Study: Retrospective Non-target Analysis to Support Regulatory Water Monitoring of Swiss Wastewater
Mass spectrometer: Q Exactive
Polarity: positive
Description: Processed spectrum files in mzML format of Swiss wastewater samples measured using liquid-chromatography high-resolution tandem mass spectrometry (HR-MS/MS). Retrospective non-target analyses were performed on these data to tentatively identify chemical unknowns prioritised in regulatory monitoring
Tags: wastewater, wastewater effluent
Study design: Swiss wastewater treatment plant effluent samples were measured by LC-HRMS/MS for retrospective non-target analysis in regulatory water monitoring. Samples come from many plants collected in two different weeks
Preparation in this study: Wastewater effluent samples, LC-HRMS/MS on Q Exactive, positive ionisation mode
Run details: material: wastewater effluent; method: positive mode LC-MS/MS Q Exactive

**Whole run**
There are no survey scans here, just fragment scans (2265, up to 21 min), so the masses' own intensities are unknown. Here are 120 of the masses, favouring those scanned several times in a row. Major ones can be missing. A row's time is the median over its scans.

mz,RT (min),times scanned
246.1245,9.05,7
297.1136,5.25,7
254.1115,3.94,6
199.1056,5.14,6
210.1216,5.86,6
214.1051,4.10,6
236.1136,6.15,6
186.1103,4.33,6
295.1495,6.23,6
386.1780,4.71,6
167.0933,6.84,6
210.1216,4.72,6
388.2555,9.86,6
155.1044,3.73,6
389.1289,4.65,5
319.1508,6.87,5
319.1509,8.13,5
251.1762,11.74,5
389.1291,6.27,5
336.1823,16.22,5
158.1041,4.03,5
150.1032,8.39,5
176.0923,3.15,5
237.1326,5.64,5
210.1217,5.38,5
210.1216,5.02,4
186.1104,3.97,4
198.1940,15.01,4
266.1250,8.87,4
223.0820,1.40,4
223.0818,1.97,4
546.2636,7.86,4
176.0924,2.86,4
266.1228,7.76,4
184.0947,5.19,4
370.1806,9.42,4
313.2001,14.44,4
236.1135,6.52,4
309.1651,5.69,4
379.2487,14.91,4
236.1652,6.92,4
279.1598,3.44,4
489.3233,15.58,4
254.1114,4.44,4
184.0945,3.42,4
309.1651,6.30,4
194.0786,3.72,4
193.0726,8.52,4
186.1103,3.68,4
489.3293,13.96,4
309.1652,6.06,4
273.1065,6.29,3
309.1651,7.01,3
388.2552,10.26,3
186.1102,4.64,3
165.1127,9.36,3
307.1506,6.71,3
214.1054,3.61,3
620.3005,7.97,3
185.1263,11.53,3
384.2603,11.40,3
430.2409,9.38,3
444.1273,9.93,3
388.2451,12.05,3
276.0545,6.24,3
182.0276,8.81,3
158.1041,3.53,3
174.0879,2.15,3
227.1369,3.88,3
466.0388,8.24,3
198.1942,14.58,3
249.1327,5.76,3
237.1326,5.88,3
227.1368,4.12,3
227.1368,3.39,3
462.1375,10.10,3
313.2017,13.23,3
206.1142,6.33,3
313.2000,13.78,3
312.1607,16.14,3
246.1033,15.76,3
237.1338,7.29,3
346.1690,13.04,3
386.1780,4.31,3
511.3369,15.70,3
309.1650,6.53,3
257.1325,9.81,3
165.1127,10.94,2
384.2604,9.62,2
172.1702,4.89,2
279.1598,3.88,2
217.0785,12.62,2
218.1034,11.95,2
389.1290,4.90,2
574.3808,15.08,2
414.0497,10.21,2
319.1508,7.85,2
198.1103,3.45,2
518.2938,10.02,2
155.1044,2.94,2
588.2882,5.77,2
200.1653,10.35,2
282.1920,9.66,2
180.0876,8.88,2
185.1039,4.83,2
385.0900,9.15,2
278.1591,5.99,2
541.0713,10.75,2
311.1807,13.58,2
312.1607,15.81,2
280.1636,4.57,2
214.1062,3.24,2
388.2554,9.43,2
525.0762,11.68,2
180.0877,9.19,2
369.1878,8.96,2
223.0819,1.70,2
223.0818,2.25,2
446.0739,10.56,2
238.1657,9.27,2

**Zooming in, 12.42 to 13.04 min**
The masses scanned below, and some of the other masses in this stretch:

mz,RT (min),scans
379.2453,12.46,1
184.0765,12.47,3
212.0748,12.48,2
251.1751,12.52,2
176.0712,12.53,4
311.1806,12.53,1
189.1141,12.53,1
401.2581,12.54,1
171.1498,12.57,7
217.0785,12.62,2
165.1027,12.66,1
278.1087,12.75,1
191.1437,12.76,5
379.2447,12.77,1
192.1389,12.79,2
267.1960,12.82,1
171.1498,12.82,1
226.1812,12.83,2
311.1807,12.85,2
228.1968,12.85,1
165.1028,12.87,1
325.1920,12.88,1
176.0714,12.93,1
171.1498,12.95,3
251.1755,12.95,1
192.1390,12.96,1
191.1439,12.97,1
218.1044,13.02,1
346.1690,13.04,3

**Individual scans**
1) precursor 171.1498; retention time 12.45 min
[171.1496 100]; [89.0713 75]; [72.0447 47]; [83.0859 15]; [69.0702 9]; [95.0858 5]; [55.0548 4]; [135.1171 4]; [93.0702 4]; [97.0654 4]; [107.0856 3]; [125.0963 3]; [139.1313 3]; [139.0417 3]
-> [M+H]+ of C9H18N2O; best candidate, uncertain: 3-Cyclohexyl-1,1-dimethylurea, CN(C)C(=O)NC1CCCCC1.
Peak formulas, by exact mass:
  171.1496 C9H19N2O+ (precursor)
  125.0963 C8H13O+ loss of CH6N2
  107.0856 C8H11+
  97.0654 C6H9O+ loss of C3H10N2
  95.0858 C7H11+ loss of C2H8N2O
  93.0702 C7H9+
  89.0713 C3H9N2O+ loss of C6H10
  83.0859 C6H11+ loss of C3H8N2O
  72.0447 C3H6NO+ loss of C6H13N
  69.0702 C5H9+
  55.0548 C4H7+
Possible structures for C9H18N2O [M+H]+ (probability):
  3-Cyclohexyl-1,1-dimethylurea, CN(C)C(=O)NC1CCCCC1 0.60
  none of these 0.40

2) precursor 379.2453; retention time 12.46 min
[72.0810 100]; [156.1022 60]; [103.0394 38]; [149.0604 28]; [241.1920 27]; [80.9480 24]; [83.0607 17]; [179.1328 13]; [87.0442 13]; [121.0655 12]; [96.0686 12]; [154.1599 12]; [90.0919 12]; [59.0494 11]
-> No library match. Candidate ion formulas, none certain: C17H35N2O7+, score 0.25. Small ions: 156.1022 C8H14NO2+, 154.1599 C10H20N+, 121.0655 C8H9O+, 103.0394 C4H7O3+, 90.0919 C4H12NO+, 87.0442 C4H7O2+, 83.0607 C4H7N2+, 72.0810 C4H10N+, 59.0494 C3H7O+.

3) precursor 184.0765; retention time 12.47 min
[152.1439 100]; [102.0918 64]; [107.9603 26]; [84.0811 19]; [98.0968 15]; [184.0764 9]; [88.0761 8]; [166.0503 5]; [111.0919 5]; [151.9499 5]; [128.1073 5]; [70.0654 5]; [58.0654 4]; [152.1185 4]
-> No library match. No formula scored well. Small ions: 111.0919 C6H11N2+, 88.0761 C4H10NO+.

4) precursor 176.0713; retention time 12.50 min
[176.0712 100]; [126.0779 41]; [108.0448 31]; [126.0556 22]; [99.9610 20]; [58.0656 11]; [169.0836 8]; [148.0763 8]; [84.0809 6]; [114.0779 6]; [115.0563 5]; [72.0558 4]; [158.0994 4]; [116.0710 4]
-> Tentative composition C10H10NO2+.

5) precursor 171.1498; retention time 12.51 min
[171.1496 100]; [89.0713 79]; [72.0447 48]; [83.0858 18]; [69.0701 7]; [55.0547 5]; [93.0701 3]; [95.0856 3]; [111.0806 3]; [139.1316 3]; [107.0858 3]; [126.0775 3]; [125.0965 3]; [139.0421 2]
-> [M+H]+ of C9H18N2O; best candidate, uncertain: 3-Cyclohexyl-1,1-dimethylurea, CN(C)C(=O)NC1CCCCC1.
Peak formulas, by exact mass:
  171.1496 C9H19N2O+ (precursor)
  111.0806 C7H11O+ loss of C2H8N2
  95.0856 C7H11+ loss of C2H8N2O
  93.0701 C7H9+
  89.0713 C3H9N2O+ loss of C6H10
  83.0858 C6H11+ loss of C3H8N2O
  72.0447 C3H6NO+ loss of C6H13N
  69.0701 C5H9+
  55.0547 C4H7+
Possible structures for C9H18N2O [M+H]+ (probability):
  3-Cyclohexyl-1,1-dimethylurea, CN(C)C(=O)NC1CCCCC1 0.64
  none of these 0.36

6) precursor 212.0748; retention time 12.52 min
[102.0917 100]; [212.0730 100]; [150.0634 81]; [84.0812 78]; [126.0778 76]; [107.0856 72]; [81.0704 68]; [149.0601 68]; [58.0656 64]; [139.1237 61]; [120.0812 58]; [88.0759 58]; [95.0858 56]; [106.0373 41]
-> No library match. No formula scored well. Small ions: 120.0812 C8H10N+, 107.0856 C8H11+, 95.0858 C7H11+, 88.0759 C4H10NO+, 84.0812 C5H10N+, 81.0704 C6H9+, 58.0656 C3H8N+. Often a marker: 120.0812 (phenylalanine immonium), 84.0812 (lysine or pipecolate immonium); isomers are possible.

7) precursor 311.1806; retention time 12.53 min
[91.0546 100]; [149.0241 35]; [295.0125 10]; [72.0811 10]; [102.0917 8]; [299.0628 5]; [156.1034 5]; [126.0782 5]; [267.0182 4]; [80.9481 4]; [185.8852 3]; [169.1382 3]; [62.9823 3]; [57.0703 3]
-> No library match. No formula scored well. Small ions: 102.0917 C5H12NO+, 91.0546 C7H7+, 72.0811 C4H10N+. Often a marker: 91.0546 (benzyl or tropylium); isomers are possible.

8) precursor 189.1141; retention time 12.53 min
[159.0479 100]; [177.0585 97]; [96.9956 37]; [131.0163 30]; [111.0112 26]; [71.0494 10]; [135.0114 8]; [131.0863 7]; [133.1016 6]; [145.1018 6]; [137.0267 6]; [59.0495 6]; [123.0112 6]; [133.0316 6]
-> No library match. No formula scored well. Small ions: 145.1018 C11H13+, 133.1016 C10H13+, 131.0863 C10H11+, 71.0494 C4H7O+, 59.0495 C3H7O+.

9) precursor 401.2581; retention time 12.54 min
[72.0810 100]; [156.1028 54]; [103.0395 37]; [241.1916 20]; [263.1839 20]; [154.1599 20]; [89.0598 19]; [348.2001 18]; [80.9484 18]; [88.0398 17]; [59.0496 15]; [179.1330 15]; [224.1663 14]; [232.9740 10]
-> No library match. No formula scored well. Small ions: 156.1028 C8H14NO2+, 154.1599 C10H20N+, 103.0395 C4H7O3+, 89.0598 C4H9O2+, 88.0398 C3H6NO2+, 72.0810 C4H10N+, 59.0496 C3H7O+. Often a marker: 89.0598 (polyethylene glycol unit); isomers are possible.

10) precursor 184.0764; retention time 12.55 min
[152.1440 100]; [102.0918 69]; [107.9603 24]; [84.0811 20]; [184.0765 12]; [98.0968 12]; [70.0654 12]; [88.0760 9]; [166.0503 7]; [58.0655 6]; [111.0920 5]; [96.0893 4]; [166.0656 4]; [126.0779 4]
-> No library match. No formula scored well. Small ions: 111.0920 C6H11N2+, 88.0760 C4H10NO+, 58.0655 C3H8N+.

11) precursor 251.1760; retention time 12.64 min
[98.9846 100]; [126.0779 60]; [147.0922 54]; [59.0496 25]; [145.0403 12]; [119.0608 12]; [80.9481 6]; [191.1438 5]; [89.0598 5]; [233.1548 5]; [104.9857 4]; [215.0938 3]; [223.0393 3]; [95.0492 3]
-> Tentative composition C14H23N2O2+. This spectrum alone may not be enough to confirm it.

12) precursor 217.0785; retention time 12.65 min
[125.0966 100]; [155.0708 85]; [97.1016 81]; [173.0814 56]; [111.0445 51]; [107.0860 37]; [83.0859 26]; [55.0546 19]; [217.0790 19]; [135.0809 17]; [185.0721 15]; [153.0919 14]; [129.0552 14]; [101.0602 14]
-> Tentative composition C13H14OP+. This spectrum alone may not be enough to confirm it.

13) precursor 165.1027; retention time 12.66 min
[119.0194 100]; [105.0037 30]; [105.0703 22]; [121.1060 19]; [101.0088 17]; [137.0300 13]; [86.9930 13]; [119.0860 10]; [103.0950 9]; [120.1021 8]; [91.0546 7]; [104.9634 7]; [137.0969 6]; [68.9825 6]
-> Composition C9H13N2O+; not identified further. This scan alone may not settle the call.

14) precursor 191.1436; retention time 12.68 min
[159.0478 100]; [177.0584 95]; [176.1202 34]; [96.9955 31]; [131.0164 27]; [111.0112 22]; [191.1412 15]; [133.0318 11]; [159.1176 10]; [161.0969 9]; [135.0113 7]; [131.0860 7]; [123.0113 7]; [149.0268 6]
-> Tentative composition C13H19O+. Much of the strong signal is not assigned to this ion.

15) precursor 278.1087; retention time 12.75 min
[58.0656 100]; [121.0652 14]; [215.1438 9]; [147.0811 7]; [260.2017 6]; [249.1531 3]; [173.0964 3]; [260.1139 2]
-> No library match. No formula scored well. Small ions: 58.0656 C3H8N+.

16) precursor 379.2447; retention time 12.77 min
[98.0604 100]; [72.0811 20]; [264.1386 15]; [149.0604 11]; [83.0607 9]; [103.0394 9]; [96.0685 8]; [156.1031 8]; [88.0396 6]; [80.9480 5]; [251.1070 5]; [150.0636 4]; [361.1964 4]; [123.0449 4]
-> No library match. Candidate ion formulas, none certain: C17H35N2O7+, score 0.44. Small ions: 103.0394 C4H7O3+, 98.0604 C5H8NO+, 88.0396 C3H6NO2+, 83.0607 C4H7N2+, 72.0811 C4H10N+.

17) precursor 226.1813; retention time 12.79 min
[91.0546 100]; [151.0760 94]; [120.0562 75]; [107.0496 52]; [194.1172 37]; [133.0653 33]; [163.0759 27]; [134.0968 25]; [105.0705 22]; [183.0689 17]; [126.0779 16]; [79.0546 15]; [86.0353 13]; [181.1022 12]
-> Tentative composition C13H24NO2+. This scan alone may not settle the call.

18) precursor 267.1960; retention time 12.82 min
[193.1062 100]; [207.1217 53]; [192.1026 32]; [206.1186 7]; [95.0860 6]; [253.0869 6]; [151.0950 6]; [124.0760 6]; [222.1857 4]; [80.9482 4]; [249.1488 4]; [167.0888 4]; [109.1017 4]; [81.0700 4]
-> Tentative composition C16H27O3+. This spectrum alone may not be enough to confirm it. Much of the strong signal is not assigned to this ion.

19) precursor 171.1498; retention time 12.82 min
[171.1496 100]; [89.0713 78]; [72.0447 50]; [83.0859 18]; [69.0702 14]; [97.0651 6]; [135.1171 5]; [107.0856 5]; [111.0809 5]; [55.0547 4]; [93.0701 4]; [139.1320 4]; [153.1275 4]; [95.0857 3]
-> [M+H]+ of C9H18N2O; best candidate, uncertain: 3-Cyclohexyl-1,1-dimethylurea, CN(C)C(=O)NC1CCCCC1.
Peak formulas, by exact mass:
  171.1496 C9H19N2O+ (precursor)
  111.0809 C7H11O+ loss of C2H8N2
  107.0856 C8H11+
  97.0651 C6H9O+ loss of C3H10N2
  95.0857 C7H11+ loss of C2H8N2O
  93.0701 C7H9+
  89.0713 C3H9N2O+ loss of C6H10
  83.0859 C6H11+ loss of C3H8N2O
  72.0447 C3H6NO+ loss of C6H13N
  69.0702 C5H9+
  55.0547 C4H7+
Possible structures for C9H18N2O [M+H]+ (probability):
  3-Cyclohexyl-1,1-dimethylurea, CN(C)C(=O)NC1CCCCC1 0.60
  none of these 0.40

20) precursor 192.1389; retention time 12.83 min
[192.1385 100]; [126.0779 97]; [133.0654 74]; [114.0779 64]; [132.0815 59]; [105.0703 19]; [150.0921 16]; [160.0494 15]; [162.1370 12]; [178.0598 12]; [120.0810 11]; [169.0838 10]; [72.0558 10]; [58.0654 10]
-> Tentative composition C12H18NO+.

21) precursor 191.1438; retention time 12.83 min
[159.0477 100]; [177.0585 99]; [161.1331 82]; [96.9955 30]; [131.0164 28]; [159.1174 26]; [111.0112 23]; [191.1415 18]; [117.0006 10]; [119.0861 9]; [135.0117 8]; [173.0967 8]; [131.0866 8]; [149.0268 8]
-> Tentative composition C13H19O+. Much of the strong signal is not assigned to this ion.

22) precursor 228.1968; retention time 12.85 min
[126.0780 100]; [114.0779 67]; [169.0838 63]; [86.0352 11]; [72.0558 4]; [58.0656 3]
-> Tentative composition C13H26NO2+. This scan alone may not settle the call. Much of the strong signal is not assigned to this ion.

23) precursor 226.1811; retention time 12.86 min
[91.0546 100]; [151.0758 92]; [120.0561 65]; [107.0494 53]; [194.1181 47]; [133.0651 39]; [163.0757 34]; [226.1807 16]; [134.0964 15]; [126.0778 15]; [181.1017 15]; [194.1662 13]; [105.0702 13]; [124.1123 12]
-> Composition C13H24NO2+; not identified further. This scan alone may not settle the call.

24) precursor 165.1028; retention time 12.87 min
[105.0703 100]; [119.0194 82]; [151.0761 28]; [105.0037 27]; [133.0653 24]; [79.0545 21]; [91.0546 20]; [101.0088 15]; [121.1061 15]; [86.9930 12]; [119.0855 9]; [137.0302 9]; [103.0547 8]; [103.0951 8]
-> Composition C9H13N2O+; not identified further. This scan alone may not settle the call.

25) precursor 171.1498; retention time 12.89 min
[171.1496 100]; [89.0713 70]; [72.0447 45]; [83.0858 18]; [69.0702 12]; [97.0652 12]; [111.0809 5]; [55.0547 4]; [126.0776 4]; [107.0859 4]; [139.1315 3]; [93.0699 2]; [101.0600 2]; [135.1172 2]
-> [M+H]+ of C9H18N2O; best candidate, uncertain: 3-Cyclohexyl-1,1-dimethylurea, CN(C)C(=O)NC1CCCCC1.
Peak formulas, by exact mass:
  171.1496 C9H19N2O+ (precursor)
  111.0809 C7H11O+ loss of C2H8N2
  107.0859 C8H11+
  97.0652 C6H9O+ loss of C3H10N2
  89.0713 C3H9N2O+ loss of C6H10
  83.0858 C6H11+ loss of C3H8N2O
  72.0447 C3H6NO+ loss of C6H13N
  69.0702 C5H9+
  55.0547 C4H7+
Possible structures for C9H18N2O [M+H]+ (probability):
  3-Cyclohexyl-1,1-dimethylurea, CN(C)C(=O)NC1CCCCC1 0.59
  none of these 0.41

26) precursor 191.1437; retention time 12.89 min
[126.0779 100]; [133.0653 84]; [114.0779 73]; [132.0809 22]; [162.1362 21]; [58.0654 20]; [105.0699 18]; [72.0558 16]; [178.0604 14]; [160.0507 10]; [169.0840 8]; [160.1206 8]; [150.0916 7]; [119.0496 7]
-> Tentative composition C13H19O+. This spectrum alone may not be enough to confirm it. Much of the strong signal is not assigned to this ion.

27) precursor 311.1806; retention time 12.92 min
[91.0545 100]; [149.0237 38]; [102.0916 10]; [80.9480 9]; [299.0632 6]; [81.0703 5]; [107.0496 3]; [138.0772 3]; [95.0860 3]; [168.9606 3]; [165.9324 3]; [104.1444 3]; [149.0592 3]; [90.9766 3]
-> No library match. No formula scored well. Small ions: 102.0916 C5H12NO+, 91.0545 C7H7+. Often a marker: 91.0545 (benzyl or tropylium); isomers are possible.

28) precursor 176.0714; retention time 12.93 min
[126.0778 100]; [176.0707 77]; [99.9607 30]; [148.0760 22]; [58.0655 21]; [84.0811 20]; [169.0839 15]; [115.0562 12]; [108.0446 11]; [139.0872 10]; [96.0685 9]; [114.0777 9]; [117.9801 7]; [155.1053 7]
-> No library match. No formula scored well. Precursor loses CO to 148.0760. Small ions: 108.0446 C6H6NO+.

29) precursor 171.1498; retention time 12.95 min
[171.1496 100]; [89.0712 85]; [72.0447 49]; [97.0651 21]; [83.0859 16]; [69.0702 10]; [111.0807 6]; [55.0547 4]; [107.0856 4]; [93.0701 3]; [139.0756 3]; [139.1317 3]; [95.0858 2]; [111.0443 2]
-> [M+H]+ of C9H18N2O; best candidate, uncertain: 3-Cyclohexyl-1,1-dimethylurea, CN(C)C(=O)NC1CCCCC1.
Peak formulas, by exact mass:
  171.1496 C9H19N2O+ (precursor)
  111.0807 C7H11O+ loss of C2H8N2
  107.0856 C8H11+
  97.0651 C6H9O+ loss of C3H10N2
  89.0712 C3H9N2O+ loss of C6H10
  83.0859 C6H11+ loss of C3H8N2O
  72.0447 C3H6NO+ loss of C6H13N
  69.0702 C5H9+
  55.0547 C4H7+
Possible structures for C9H18N2O [M+H]+ (probability):
  3-Cyclohexyl-1,1-dimethylurea, CN(C)C(=O)NC1CCCCC1 0.63
  none of these 0.37

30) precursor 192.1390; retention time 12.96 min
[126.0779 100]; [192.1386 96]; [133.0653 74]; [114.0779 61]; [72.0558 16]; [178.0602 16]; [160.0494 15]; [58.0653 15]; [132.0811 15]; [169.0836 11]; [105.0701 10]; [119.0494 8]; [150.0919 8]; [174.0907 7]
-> Tentative composition C12H18NO+.

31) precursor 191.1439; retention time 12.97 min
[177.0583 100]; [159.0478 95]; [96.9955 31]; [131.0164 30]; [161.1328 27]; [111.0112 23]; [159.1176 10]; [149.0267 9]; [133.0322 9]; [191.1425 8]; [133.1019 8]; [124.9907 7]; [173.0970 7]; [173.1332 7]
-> Tentative composition C13H19O+. Much of the strong signal is not assigned to this ion.

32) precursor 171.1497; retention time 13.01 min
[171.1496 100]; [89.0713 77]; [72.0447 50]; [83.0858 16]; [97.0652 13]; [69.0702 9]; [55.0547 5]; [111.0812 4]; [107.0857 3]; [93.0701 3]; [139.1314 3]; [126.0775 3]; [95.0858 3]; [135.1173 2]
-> C9H19N2O+; most likely C9H18N2O as [M+H]+. No structure assigned.
Peak formulas, by exact mass:
  171.1496 C9H19N2O+ (precursor)
  111.0812 C7H11O+ loss of C2H8N2
  107.0857 C8H11+
  97.0652 C6H9O+ loss of C3H10N2
  89.0713 C3H9N2O+ loss of C6H10
  83.0858 C6H11+ loss of C3H8N2O
  72.0447 C3H6NO+ loss of C6H13N
  69.0702 C5H9+
  55.0547 C4H7+
Possible structures for C9H18N2O [M+H]+ (probability):
  3-Cyclohexyl-1,1-dimethylurea, CN(C)C(=O)NC1CCCCC1 0.47
  none of these 0.53

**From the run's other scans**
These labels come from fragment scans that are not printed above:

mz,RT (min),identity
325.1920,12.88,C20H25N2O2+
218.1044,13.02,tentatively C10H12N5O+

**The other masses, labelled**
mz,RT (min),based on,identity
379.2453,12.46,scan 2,unassigned
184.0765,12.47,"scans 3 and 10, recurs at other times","unassigned (perhaps background, or a peak's tail)"
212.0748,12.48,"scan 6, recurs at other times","unassigned (perhaps background, or a peak's tail)"
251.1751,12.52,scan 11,tentatively C14H23N2O2+
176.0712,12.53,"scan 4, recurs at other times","tentatively C10H10NO2+ (perhaps background, or a peak's tail)"
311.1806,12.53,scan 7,unassigned
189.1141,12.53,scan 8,unassigned
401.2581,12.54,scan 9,unassigned
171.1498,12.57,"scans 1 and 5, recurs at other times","tentatively 3-Cyclohexyl-1,1-dimethylurea, C9H18N2O [M+H]+ (perhaps background, or a peak's tail)"
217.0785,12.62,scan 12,tentatively C13H14OP+
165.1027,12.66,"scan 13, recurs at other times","probably C9H13N2O+ (perhaps background, or a peak's tail)"
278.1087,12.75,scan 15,unassigned
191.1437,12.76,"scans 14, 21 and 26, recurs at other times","tentatively C13H19O+ (the spectrum may be mixed) (perhaps background, or a peak's tail)"
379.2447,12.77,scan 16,unassigned
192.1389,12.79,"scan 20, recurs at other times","tentatively C12H18NO+ (perhaps background, or a peak's tail)"
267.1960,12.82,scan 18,tentatively C16H27O3+ (the spectrum may be mixed)
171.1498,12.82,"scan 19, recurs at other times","tentatively 3-Cyclohexyl-1,1-dimethylurea, C9H18N2O [M+H]+ (perhaps background, or a peak's tail)"
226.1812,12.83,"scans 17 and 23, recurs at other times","tentatively C13H24NO2+ (perhaps background, or a peak's tail)"
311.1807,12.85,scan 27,unassigned
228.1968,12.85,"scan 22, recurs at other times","tentatively C13H26NO2+ (the spectrum may be mixed) (perhaps background, or a peak's tail)"
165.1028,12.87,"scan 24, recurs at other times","probably C9H13N2O+ (perhaps background, or a peak's tail)"
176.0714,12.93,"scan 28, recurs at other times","unassigned (perhaps background, or a peak's tail)"
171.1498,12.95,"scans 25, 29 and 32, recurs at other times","tentatively 3-Cyclohexyl-1,1-dimethylurea, C9H18N2O [M+H]+ (perhaps background, or a peak's tail)"
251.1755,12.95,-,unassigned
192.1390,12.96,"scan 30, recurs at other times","tentatively C12H18NO+ (perhaps background, or a peak's tail)"
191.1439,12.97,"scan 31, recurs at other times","tentatively C13H19O+ (the spectrum may be mixed) (perhaps background, or a peak's tail)"
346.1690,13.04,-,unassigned